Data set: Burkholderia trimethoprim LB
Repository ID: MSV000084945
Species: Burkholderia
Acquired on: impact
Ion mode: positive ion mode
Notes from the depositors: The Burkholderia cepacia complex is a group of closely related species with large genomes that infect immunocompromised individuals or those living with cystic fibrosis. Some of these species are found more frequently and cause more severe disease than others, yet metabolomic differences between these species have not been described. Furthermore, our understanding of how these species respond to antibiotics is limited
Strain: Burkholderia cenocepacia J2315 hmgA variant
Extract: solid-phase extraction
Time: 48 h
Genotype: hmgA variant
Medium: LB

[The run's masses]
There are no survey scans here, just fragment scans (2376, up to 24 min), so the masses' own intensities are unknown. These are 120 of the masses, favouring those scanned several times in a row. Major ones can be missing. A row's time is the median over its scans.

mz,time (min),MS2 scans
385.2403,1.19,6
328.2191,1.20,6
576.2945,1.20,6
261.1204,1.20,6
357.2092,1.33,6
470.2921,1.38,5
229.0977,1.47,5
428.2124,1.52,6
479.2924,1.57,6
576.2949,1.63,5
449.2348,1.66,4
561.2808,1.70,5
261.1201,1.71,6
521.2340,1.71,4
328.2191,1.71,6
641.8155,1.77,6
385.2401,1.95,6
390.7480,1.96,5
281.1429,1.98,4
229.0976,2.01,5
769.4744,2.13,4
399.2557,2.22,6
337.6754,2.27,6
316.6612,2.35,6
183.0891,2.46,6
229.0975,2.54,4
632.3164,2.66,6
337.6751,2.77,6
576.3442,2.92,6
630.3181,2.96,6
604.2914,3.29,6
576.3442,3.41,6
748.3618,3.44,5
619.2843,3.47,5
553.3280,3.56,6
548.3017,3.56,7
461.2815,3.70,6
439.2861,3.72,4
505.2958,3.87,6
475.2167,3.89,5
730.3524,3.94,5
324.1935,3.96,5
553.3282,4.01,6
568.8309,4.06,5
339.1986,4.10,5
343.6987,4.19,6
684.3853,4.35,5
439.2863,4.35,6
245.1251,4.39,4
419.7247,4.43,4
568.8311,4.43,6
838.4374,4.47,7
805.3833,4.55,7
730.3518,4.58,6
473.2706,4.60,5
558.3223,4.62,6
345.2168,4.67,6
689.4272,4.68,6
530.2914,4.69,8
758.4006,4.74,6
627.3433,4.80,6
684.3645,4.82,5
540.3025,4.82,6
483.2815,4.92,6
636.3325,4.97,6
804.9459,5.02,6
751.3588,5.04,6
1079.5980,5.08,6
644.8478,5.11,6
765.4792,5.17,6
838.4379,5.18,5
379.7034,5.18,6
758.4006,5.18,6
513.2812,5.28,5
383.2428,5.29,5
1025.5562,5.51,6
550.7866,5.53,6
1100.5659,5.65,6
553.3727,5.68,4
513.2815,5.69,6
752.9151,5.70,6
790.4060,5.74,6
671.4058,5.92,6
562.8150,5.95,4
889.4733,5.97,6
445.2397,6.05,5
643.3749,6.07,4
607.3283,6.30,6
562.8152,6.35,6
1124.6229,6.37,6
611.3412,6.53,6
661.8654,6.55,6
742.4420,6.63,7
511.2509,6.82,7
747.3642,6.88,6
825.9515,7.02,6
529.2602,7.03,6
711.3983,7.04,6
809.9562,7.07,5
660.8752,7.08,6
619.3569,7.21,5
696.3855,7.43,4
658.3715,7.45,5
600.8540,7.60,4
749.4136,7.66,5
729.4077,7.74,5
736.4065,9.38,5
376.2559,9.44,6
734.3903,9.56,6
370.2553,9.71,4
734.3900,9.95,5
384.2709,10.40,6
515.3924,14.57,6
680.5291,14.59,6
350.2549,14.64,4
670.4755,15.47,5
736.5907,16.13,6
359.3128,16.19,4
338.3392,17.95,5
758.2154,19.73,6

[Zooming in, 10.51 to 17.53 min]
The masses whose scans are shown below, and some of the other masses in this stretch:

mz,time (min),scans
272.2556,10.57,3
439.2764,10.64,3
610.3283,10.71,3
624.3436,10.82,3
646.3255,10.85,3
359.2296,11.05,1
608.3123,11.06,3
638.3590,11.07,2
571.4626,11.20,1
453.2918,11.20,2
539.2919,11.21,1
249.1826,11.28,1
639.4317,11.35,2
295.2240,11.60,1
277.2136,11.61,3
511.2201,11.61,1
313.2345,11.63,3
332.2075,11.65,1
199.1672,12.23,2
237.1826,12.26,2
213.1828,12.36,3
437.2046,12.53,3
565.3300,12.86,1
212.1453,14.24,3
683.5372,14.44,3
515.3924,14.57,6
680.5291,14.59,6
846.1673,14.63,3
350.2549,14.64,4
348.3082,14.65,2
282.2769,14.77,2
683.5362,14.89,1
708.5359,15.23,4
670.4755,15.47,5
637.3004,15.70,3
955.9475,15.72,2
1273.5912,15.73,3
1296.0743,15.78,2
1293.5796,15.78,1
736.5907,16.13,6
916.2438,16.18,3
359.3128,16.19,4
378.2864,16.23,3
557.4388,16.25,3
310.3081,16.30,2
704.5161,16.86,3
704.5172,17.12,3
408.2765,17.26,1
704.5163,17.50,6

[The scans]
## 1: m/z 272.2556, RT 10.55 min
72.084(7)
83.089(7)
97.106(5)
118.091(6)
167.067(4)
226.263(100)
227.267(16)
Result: Best ion formula, uncertain: C16H34NO2+. This scan alone may not settle the call. Much of the strong signal is not assigned to this ion.

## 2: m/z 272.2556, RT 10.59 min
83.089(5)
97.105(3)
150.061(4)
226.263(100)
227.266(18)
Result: Best ion formula, uncertain: C16H34NO2+. This scan alone may not settle the call. Much of the strong signal is not assigned to this ion.

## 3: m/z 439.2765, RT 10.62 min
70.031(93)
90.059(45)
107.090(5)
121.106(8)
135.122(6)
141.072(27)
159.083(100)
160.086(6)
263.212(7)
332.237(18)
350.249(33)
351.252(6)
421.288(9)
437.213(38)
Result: Best ion formula, uncertain: C23H39N2O6+. This scan alone may not settle the call. Much of the strong signal is not assigned to this ion.

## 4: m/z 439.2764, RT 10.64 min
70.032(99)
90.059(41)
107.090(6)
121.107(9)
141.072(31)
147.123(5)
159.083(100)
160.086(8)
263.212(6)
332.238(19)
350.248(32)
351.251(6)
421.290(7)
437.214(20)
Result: Best ion formula, uncertain: C23H39N2O6+. This scan alone may not settle the call. Much of the strong signal is not assigned to this ion.

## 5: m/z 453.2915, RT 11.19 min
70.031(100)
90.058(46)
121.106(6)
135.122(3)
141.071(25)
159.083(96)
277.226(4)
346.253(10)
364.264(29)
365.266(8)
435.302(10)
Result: Best ion formula, uncertain: C24H41N2O6+. This scan alone may not settle the call. Much of the strong signal is not assigned to this ion.

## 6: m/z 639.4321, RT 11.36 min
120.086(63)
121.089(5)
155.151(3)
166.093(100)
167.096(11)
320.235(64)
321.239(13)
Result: Ion formula C38H59N2O6+; adduct and structure open. This scan alone may not settle the call.

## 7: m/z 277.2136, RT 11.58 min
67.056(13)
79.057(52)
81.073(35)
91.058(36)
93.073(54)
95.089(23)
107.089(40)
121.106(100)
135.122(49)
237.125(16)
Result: Best ion formula, uncertain: C18H29O2+. This scan alone may not settle the call. Much of the strong signal is not assigned to this ion.

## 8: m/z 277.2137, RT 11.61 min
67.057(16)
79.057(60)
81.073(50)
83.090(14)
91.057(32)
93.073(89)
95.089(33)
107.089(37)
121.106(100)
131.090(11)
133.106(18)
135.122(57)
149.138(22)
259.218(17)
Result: Ion formula C18H29O2+; adduct and structure open. This scan alone may not settle the call. Much of the strong signal is not assigned to this ion.

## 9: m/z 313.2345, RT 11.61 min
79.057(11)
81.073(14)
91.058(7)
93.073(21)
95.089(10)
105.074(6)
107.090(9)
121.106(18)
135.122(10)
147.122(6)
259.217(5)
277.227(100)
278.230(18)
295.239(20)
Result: Best ion formula, uncertain: C18H33O4+. This scan alone may not settle the call. Much of the strong signal is not assigned to this ion.

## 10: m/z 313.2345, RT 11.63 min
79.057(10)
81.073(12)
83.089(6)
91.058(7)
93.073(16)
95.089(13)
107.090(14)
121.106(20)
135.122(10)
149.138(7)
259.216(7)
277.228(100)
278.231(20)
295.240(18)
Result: Best ion formula, uncertain: C18H33O4+. This scan alone may not settle the call. Much of the strong signal is not assigned to this ion.

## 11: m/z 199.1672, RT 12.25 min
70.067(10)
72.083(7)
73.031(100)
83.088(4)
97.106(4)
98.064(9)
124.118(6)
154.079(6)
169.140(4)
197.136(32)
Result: Best ion formula, uncertain: C12H23O2+. Much of the strong signal is not assigned to this ion.

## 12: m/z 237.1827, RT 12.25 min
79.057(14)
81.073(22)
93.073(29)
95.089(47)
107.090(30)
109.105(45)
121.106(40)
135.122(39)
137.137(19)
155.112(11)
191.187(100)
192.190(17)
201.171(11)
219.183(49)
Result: C15H25O2+; most likely C15H24O2 as [M+H]+. No structure assigned. Much of the strong signal is not assigned to this ion.

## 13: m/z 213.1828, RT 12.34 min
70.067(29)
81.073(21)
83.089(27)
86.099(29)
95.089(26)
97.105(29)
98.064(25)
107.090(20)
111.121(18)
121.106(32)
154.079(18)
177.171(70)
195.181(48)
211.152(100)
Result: Best ion formula, uncertain: C13H25O2+. This scan alone may not settle the call. Much of the strong signal is not assigned to this ion.

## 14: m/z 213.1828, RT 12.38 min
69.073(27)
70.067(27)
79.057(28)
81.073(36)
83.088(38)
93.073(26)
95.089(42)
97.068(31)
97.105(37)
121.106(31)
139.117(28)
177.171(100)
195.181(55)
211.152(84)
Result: Ion formula C13H25O2+; adduct and structure open. This scan alone may not settle the call. Much of the strong signal is not assigned to this ion.

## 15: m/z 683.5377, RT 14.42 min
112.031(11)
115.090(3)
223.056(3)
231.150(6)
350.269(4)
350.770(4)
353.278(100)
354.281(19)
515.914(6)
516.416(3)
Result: Ion formula C38H76NaO8+; adduct and structure open. This scan alone may not settle the call. Much of the strong signal is not assigned to this ion.

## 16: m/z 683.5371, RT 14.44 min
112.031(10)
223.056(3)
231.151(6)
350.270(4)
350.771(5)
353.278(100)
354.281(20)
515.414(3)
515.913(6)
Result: Ion formula C38H76NaO8+; adduct and structure open. This scan alone may not settle the call. Much of the strong signal is not assigned to this ion.

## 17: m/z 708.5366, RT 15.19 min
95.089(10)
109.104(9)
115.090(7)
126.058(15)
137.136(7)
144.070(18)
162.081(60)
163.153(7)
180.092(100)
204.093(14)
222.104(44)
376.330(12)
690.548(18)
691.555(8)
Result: Ion formula C41H74NO8+; adduct and structure open.

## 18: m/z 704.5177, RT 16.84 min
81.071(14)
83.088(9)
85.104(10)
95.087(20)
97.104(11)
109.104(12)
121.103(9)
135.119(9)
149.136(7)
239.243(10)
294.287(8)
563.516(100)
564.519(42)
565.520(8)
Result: Ion formula C38H75NO8P+; adduct and structure open. Likely class: Glycerophospholipids.
Peaks: 81.071: C6H9+ | 563.516: C33H72O4P+

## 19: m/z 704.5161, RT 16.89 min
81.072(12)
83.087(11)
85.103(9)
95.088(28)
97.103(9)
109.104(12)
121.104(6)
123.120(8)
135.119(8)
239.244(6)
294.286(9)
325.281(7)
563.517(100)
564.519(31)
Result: Ion formula C38H75NO8P+; adduct and structure open. Likely class: Glycerophospholipids.
Peaks: 563.517: C33H72O4P+

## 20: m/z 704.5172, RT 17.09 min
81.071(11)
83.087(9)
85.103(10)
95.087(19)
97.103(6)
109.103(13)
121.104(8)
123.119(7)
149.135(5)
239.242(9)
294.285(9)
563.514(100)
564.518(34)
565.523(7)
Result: Ion formula C38H75NO8P+; adduct and structure open. Likely class: Glycerophospholipids.
Peaks: 83.087: C6H11+ | 563.514: C33H72O4P+

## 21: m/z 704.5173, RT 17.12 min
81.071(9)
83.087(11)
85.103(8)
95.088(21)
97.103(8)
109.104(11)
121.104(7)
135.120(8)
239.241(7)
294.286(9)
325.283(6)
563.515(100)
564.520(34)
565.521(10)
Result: Ion formula C38H75NO8P+; adduct and structure open.
Peaks: 85.103: C6H13+ | 563.515: C33H72O4P+

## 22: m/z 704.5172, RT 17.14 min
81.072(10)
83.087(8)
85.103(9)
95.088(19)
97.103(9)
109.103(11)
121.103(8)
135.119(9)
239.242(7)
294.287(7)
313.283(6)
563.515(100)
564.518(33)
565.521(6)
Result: Ion formula C38H75NO8P+; adduct and structure open. Likely class: Glycerophospholipids.
Peaks: 563.515: C33H72O4P+

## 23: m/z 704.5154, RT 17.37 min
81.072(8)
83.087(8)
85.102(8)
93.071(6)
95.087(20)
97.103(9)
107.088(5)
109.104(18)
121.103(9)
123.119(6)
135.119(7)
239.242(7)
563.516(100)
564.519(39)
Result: Ion formula C38H75NO8P+; adduct and structure open.
Peaks: 83.087: C6H11+ | 85.102: C6H13+ | 93.071: C7H9+ | 563.516: C33H72O4P+

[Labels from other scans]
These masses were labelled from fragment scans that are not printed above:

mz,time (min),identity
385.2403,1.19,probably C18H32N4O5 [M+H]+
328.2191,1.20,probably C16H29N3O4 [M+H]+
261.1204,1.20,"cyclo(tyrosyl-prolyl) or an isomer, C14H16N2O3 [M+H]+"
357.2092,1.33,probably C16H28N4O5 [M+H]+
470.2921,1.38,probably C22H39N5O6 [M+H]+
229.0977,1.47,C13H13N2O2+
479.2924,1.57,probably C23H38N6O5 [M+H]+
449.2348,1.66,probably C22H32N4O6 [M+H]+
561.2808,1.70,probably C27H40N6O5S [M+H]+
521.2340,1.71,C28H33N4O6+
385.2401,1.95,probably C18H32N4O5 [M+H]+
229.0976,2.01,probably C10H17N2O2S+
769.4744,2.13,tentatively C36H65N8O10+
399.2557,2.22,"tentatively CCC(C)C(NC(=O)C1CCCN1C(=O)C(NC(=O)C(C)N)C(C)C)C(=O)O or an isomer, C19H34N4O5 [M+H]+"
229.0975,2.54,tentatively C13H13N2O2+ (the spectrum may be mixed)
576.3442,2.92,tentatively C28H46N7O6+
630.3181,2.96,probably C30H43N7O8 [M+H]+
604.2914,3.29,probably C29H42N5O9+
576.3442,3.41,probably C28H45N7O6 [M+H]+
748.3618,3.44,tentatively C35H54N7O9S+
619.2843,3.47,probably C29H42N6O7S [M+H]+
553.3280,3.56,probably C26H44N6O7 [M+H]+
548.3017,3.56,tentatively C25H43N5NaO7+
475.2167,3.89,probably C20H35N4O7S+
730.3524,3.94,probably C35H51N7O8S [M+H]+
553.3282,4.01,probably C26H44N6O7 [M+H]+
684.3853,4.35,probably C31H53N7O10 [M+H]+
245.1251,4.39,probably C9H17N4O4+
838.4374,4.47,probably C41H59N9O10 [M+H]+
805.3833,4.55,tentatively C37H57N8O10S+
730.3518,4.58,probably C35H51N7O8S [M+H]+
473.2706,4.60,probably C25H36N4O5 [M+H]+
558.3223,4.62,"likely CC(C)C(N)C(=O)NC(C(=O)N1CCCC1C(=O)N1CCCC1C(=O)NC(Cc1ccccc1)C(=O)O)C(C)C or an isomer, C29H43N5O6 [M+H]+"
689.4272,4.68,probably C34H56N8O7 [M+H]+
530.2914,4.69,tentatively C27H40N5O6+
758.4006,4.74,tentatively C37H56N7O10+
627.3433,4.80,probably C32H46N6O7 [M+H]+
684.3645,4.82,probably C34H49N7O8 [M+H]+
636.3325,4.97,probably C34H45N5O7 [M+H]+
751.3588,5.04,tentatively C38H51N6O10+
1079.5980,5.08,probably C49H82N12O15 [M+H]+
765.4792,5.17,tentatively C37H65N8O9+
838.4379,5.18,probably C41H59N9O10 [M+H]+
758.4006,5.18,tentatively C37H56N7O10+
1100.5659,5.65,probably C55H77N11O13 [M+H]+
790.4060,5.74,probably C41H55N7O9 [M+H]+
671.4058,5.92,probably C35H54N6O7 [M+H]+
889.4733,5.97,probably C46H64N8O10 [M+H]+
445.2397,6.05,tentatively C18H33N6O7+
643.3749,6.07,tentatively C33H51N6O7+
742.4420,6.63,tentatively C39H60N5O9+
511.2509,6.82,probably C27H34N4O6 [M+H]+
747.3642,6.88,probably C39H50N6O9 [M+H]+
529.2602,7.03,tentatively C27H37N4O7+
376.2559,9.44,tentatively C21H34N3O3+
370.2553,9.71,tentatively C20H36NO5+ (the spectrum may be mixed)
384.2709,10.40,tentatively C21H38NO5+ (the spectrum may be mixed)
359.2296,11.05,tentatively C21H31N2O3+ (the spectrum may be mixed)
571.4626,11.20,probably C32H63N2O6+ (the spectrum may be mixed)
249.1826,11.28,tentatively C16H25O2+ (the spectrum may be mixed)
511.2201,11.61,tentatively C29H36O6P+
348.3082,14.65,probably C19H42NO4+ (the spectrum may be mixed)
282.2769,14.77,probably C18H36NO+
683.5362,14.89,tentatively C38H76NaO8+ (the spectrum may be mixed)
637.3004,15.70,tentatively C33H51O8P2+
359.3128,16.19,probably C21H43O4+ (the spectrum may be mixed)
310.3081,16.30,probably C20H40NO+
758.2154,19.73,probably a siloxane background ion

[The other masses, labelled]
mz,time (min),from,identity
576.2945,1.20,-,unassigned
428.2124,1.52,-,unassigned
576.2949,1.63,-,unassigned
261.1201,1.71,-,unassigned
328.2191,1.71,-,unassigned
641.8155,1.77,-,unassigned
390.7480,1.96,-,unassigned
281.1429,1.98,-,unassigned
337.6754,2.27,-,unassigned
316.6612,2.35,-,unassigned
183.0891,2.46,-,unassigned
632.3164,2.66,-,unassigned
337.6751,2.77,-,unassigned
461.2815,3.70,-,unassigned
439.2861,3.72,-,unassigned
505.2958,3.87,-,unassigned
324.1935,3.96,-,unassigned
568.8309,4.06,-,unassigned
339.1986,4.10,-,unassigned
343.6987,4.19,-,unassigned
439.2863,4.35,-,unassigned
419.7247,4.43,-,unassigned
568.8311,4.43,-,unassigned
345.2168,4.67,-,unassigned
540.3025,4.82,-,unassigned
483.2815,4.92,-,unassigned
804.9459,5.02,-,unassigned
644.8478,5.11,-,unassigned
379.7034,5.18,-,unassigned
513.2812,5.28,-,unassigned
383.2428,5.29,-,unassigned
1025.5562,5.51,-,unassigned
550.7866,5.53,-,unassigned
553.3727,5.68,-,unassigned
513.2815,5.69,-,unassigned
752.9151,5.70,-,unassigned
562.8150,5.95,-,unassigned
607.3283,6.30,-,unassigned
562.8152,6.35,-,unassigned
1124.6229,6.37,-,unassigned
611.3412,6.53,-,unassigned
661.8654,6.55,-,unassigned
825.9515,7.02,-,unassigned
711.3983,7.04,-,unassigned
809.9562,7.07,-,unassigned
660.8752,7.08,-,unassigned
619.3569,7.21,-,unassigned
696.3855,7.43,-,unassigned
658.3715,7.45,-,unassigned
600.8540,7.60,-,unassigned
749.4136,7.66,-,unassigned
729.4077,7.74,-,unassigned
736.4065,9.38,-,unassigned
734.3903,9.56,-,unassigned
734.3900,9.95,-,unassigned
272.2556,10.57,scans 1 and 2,tentatively C16H34NO2+ (the spectrum may be mixed)
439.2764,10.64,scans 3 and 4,tentatively C23H39N2O6+ (the spectrum may be mixed)
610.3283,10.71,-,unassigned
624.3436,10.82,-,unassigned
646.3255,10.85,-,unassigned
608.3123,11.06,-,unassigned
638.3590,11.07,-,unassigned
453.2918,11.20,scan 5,tentatively C24H41N2O6+ (the spectrum may be mixed)
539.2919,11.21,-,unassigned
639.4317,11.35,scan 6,probably C38H59N2O6+
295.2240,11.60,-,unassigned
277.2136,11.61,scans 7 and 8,tentatively C18H29O2+ (the spectrum may be mixed)
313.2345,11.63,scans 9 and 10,tentatively C18H33O4+ (the spectrum may be mixed)
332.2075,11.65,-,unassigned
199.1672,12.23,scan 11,tentatively C12H23O2+ (the spectrum may be mixed)
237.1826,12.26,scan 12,probably C15H24O2 [M+H]+ (the spectrum may be mixed)
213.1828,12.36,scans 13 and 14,tentatively C13H25O2+ (the spectrum may be mixed)
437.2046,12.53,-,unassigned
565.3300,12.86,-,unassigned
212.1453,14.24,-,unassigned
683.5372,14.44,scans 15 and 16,probably C38H76NaO8+ (the spectrum may be mixed)
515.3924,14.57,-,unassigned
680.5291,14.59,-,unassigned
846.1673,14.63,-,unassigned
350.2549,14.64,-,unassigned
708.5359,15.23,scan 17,C41H74NO8+
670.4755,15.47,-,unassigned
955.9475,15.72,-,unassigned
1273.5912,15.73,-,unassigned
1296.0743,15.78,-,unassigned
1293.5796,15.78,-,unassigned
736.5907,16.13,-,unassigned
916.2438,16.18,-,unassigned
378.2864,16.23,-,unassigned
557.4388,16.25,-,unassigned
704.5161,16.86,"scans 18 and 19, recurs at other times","C38H75NO8P+ (perhaps background, or a peak's tail)"
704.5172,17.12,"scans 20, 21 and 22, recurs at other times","C38H75NO8P+ (perhaps background, or a peak's tail)"
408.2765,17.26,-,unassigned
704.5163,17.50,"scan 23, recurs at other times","C38H75NO8P+ (perhaps background, or a peak's tail)"
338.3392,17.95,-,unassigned